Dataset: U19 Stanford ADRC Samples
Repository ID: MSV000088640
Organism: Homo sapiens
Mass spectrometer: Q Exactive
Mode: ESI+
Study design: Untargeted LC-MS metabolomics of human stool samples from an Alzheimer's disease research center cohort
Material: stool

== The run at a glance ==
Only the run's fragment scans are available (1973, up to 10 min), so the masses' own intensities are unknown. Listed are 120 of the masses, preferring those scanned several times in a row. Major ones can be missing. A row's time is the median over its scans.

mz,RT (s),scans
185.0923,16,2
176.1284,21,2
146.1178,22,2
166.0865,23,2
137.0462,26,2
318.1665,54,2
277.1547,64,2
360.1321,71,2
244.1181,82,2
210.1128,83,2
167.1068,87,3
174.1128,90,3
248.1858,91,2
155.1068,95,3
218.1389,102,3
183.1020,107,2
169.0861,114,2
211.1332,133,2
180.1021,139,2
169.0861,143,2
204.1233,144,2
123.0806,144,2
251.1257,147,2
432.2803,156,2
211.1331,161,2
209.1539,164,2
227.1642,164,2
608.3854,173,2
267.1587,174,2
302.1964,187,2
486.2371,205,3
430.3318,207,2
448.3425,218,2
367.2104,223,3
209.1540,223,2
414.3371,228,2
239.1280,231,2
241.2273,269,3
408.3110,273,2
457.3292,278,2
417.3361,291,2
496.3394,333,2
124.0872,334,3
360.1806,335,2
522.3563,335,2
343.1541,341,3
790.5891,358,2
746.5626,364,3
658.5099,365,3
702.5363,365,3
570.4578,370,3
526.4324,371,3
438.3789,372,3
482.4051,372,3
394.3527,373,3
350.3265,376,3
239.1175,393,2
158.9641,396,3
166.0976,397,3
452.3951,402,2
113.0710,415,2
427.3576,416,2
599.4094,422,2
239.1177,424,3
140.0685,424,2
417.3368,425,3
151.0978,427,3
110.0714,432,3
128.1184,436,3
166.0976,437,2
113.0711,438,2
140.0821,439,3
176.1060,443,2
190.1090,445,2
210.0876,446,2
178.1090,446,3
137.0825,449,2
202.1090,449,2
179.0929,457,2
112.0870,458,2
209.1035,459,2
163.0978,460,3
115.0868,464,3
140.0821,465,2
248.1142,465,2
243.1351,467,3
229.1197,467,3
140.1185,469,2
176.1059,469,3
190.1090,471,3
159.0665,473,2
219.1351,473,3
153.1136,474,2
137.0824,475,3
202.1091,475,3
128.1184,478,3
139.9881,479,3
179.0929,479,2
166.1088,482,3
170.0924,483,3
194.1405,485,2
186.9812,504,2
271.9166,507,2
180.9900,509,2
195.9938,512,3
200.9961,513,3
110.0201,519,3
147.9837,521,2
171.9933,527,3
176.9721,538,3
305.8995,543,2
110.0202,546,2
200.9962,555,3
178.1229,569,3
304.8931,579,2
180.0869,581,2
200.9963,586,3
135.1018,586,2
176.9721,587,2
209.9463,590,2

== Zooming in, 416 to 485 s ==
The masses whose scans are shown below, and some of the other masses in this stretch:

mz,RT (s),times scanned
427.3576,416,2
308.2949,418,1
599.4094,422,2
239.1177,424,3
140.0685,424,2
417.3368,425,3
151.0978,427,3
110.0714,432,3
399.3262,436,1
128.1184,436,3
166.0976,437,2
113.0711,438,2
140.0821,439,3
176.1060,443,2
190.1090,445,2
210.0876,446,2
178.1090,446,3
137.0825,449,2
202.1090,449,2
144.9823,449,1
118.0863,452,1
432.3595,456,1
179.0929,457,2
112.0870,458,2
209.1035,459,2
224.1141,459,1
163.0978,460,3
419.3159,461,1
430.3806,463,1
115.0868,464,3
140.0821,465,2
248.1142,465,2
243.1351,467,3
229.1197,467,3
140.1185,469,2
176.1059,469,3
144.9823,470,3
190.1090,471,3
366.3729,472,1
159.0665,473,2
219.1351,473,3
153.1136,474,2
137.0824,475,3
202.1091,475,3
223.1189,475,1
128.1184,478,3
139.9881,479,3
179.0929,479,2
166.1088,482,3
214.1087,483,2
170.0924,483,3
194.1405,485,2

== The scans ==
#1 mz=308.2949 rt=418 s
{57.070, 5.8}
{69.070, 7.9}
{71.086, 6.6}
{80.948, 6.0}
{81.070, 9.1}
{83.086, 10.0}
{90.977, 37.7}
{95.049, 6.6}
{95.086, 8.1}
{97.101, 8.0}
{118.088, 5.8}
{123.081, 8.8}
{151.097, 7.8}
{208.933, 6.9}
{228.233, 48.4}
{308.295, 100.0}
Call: Assigned ions: 228.233 C14H30NO+, 123.081 C8H11O+, 83.086 C6H11+, 81.070 C6H9+. Composition C20H38NO+; not identified further.

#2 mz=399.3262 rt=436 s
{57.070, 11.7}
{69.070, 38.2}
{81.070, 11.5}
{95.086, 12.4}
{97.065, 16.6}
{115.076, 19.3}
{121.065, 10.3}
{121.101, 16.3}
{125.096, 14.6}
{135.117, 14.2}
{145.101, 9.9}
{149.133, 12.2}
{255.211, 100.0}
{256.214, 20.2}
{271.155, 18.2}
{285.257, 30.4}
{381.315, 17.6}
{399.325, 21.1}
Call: Fragments: 285.257 C21H33+, 255.211 C19H27+, 69.070 C5H9+. Composition C27H43O2+; not identified further.

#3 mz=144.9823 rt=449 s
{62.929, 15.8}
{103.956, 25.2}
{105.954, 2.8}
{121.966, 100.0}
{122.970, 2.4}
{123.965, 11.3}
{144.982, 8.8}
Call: Reads as inorganic or metal-containing ion.

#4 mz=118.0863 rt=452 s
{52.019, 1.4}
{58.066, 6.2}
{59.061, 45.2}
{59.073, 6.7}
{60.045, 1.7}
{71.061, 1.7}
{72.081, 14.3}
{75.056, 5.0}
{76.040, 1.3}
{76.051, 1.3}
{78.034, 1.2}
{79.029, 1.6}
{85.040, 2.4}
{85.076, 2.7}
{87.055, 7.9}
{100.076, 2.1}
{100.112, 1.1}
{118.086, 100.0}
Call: Precursor loses CH2O2 to 72.081, C2H4O2 to 58.066. Assigned ions: 100.076 C5H10NO+, 72.081 C4H10N+, 58.066 C3H8N+. Composition C5H12NO2+; not identified further.

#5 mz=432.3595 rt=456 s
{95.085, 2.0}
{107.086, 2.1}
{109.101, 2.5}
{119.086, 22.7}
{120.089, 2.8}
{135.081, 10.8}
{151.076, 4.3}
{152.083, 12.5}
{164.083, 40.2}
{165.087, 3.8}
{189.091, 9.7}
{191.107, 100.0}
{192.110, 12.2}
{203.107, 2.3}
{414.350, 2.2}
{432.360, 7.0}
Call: Fragments with one fitting formula: 135.081 C9H11O+, 119.086 C9H11+. Formula: undetermined. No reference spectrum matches.

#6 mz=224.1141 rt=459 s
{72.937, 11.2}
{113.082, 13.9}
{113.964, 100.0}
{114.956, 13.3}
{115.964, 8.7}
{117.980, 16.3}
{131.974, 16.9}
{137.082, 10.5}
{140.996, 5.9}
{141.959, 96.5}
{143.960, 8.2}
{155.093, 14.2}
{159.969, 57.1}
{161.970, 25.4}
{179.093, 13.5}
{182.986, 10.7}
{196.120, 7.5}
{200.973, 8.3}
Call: Precursor loses CH3NO to 179.093. Fragments with one fitting formula: 155.093 C6H11N4O+, 137.082 C6H9N4+, 113.082 C4H9N4+. Formula: undetermined. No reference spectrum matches.

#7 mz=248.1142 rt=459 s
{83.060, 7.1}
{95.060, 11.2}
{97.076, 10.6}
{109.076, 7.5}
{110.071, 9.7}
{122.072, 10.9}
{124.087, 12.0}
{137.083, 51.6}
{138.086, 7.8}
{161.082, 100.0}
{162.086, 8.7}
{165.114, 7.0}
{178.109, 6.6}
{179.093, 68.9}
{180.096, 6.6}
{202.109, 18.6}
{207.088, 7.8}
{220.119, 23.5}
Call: Precursor loses CO to 220.119, CH2O2 to 202.109. Formula candidates: C11H14N5O2+, score 0.82. Top candidate: [M+H]+ of C11H13N5O2. Assuming C11H14N5O2+: assigned product ions: 220.119 C10H14N5O+, 179.093 C8H11N4O+, 161.082 C8H9N4+, 137.083 C6H9N4+. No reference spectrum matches.

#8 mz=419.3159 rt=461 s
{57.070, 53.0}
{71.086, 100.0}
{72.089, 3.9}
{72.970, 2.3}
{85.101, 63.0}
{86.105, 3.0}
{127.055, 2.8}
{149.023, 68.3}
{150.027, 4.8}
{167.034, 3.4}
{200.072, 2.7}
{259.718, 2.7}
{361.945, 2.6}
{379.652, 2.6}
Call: Fragments: 149.023 C8H5O3+, 85.101 C6H13+, 71.086 C5H11+. Formula only (level 4): ion C26H43O4+; adduct uncertain.

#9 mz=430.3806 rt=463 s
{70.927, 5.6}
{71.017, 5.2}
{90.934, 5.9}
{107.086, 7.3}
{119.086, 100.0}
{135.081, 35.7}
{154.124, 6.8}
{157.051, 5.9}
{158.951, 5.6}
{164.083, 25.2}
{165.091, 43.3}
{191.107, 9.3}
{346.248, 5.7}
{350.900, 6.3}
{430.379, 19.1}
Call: Fragments with one fitting formula: 157.051 C8H5N4+, 135.081 C9H11O+, 119.086 C9H11+, 107.086 C8H11+. Formula candidates: C25H53NO2P+, score 0.13. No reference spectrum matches.

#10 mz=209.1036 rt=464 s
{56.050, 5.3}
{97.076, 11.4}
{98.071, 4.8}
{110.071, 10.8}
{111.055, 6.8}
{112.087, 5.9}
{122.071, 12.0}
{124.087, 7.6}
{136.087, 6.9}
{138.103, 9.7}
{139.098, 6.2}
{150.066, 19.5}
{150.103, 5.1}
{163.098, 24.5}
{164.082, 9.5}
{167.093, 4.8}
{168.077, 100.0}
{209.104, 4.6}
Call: Assigned ions: 168.077 C7H10N3O2+, 163.098 C8H11N4+, 150.066 C7H8N3O+. Ion formula probably C9H13N4O2+.

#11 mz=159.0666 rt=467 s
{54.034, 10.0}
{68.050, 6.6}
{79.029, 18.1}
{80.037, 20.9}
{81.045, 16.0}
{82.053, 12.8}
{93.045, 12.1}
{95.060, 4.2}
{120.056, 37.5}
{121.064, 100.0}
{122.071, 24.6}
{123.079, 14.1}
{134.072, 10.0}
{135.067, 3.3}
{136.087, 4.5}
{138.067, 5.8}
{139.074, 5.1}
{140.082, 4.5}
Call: Formula candidates: C8H7N4+, score 0.79. Assuming C8H7N4+: peaks explained: 120.056 C6H6N3+, 79.029 C4H3N2+. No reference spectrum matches.

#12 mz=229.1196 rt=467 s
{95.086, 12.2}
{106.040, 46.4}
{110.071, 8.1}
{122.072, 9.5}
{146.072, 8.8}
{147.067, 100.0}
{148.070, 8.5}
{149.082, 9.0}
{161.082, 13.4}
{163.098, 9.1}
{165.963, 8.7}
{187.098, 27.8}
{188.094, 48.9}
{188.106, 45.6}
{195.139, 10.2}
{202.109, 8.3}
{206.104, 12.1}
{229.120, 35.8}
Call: Ion formula probably C11H13N6+. This scan alone may not settle the call.

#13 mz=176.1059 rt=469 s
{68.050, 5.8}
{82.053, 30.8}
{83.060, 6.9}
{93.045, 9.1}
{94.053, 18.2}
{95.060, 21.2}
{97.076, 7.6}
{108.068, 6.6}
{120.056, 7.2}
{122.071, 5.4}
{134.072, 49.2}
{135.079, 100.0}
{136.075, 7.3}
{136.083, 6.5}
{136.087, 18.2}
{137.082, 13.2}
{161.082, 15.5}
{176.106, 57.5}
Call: Fragments with one fitting formula: 137.082 C6H9N4+, 136.087 C7H10N3+, 134.072 C7H8N3+, 120.056 C6H6N3+, 68.050 C4H6N+. Formula: undetermined. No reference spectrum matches.

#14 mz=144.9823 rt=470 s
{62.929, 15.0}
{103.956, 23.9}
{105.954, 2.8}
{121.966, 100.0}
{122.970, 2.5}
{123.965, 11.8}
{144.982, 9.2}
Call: Reads as inorganic or metal-containing ion.

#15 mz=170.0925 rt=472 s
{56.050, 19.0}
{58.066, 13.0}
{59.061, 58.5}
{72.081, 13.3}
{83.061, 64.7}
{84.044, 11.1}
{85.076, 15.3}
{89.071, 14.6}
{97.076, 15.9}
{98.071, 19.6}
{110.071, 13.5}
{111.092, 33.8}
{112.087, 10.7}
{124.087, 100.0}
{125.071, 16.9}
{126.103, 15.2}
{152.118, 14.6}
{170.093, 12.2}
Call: Precursor loses CO2 to 126.103, CH3NO to 125.071, CH2O2 to 124.087, C2H4O2 to 110.071. Fragment formulas: 124.087 C6H10N3+, 83.061 C4H7N2+, 59.061 C2H7N2+. C7H12N3O2+; most likely C7H11N3O2 as [M+H]+. No structure assigned.
Structure candidates, most likely first: 1-Methyl-L-histidine, Cn1cnc(CC(N)C(=O)O)c1 as [M+H]+, p=0.06 | 3-methylhistidine, C[n+]1c[nH]cc1CC(N)C(=O)O as [M+H]+, p=0.06 | 2-(1H-imidazol-5-ylmethylamino)propanoic acid, CC(NCc1cnc[nH]1)C(=O)O as [M+H]+, p=0.04 | none of these, p=0.84

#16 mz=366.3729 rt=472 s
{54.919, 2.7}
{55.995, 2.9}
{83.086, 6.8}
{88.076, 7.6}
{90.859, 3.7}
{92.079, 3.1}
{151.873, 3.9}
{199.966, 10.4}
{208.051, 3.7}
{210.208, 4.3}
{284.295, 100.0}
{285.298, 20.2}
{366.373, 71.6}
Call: [M+H]+ of C24H47NO; a weak lead is N-cyclohexyloctadecanamide, CCCCCCCCCCCCCCCCCC(=O)NC1CCCCC1 or something close to it. This scan alone may not settle the call.

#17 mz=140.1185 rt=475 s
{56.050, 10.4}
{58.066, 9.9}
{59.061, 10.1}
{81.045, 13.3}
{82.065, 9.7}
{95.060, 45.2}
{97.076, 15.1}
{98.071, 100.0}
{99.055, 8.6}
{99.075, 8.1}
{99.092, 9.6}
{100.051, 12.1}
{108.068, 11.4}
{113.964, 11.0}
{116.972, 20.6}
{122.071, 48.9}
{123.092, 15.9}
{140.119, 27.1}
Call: Precursor loses NH3 to 123.092, C3H6 to 98.071, C2H7N to 95.060, C3H9N to 81.045. Assigned product ions: 123.092 C7H11N2+, 98.071 C4H8N3+, 97.076 C5H9N2+, 95.060 C5H7N2+, 81.045 C4H5N2+, 56.050 C3H6N+. C7H14N3+; most likely C7H13N3 as [M+H]+. No structure assigned.

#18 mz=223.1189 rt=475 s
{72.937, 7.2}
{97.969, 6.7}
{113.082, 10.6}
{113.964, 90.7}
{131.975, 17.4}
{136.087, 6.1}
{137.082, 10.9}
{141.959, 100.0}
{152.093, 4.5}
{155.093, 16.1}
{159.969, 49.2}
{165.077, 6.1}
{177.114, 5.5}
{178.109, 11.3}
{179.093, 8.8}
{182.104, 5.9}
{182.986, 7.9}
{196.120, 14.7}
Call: Ion formula probably C9H19O6+. The call may need more than this one scan. Some main peaks are unassigned, so the spectrum may be mixed.

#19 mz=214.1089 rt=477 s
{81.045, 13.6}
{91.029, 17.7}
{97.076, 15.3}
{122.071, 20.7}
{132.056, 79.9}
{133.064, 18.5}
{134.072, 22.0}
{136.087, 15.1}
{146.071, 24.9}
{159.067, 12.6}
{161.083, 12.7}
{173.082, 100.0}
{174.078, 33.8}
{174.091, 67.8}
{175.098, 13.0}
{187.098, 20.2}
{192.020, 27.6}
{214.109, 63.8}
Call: Precursor loses HCN to 187.098. Composition C11H12N5+; not identified further. This scan alone may not settle the call.

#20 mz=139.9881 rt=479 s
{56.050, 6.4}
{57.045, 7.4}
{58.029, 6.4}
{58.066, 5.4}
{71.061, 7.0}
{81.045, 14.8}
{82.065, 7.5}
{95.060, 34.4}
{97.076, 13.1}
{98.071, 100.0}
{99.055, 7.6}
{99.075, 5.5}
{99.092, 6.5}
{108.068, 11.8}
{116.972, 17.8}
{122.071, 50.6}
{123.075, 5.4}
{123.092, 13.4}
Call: Formula: undetermined. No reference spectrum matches.

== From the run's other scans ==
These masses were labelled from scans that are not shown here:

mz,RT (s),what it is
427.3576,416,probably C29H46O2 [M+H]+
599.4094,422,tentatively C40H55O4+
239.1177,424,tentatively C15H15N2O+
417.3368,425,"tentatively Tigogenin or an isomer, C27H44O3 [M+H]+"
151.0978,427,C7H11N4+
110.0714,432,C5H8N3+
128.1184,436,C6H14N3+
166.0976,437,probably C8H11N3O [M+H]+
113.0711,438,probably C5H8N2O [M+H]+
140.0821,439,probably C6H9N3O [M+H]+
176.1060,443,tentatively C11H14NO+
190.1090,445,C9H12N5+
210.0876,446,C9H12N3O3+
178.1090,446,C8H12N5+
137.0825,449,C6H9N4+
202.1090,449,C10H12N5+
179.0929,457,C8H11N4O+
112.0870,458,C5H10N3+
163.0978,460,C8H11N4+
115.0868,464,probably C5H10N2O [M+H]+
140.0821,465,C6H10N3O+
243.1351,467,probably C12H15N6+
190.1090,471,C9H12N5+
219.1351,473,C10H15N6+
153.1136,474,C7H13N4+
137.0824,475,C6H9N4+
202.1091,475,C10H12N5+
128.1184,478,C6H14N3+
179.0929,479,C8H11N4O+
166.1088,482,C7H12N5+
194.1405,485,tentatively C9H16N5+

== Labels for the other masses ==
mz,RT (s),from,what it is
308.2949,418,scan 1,C20H38NO+
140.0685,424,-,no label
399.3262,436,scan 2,C27H43O2+
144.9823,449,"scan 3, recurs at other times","probably an inorganic or metal-containing ion (perhaps background, or a peak's tail)"
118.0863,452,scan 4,probably C5H12NO2+
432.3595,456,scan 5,no label
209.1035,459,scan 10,tentatively C9H13N4O2+
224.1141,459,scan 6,no label
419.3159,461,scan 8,C26H43O4+
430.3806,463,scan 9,no label
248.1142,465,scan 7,no label
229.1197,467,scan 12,tentatively C11H13N6+
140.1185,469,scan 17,probably C7H13N3 [M+H]+
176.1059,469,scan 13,no label
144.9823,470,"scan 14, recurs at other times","probably an inorganic or metal-containing ion (perhaps background, or a peak's tail)"
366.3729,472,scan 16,"tentatively N-cyclohexyloctadecanamide or an isomer, C24H47NO [M+H]+, usually a lab contaminant"
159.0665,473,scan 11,no label
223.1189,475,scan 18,tentatively C9H19O6+ (the spectrum may be mixed)
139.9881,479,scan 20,no label
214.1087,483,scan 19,probably C11H12N5+
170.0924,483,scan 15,probably C7H11N3O2 [M+H]+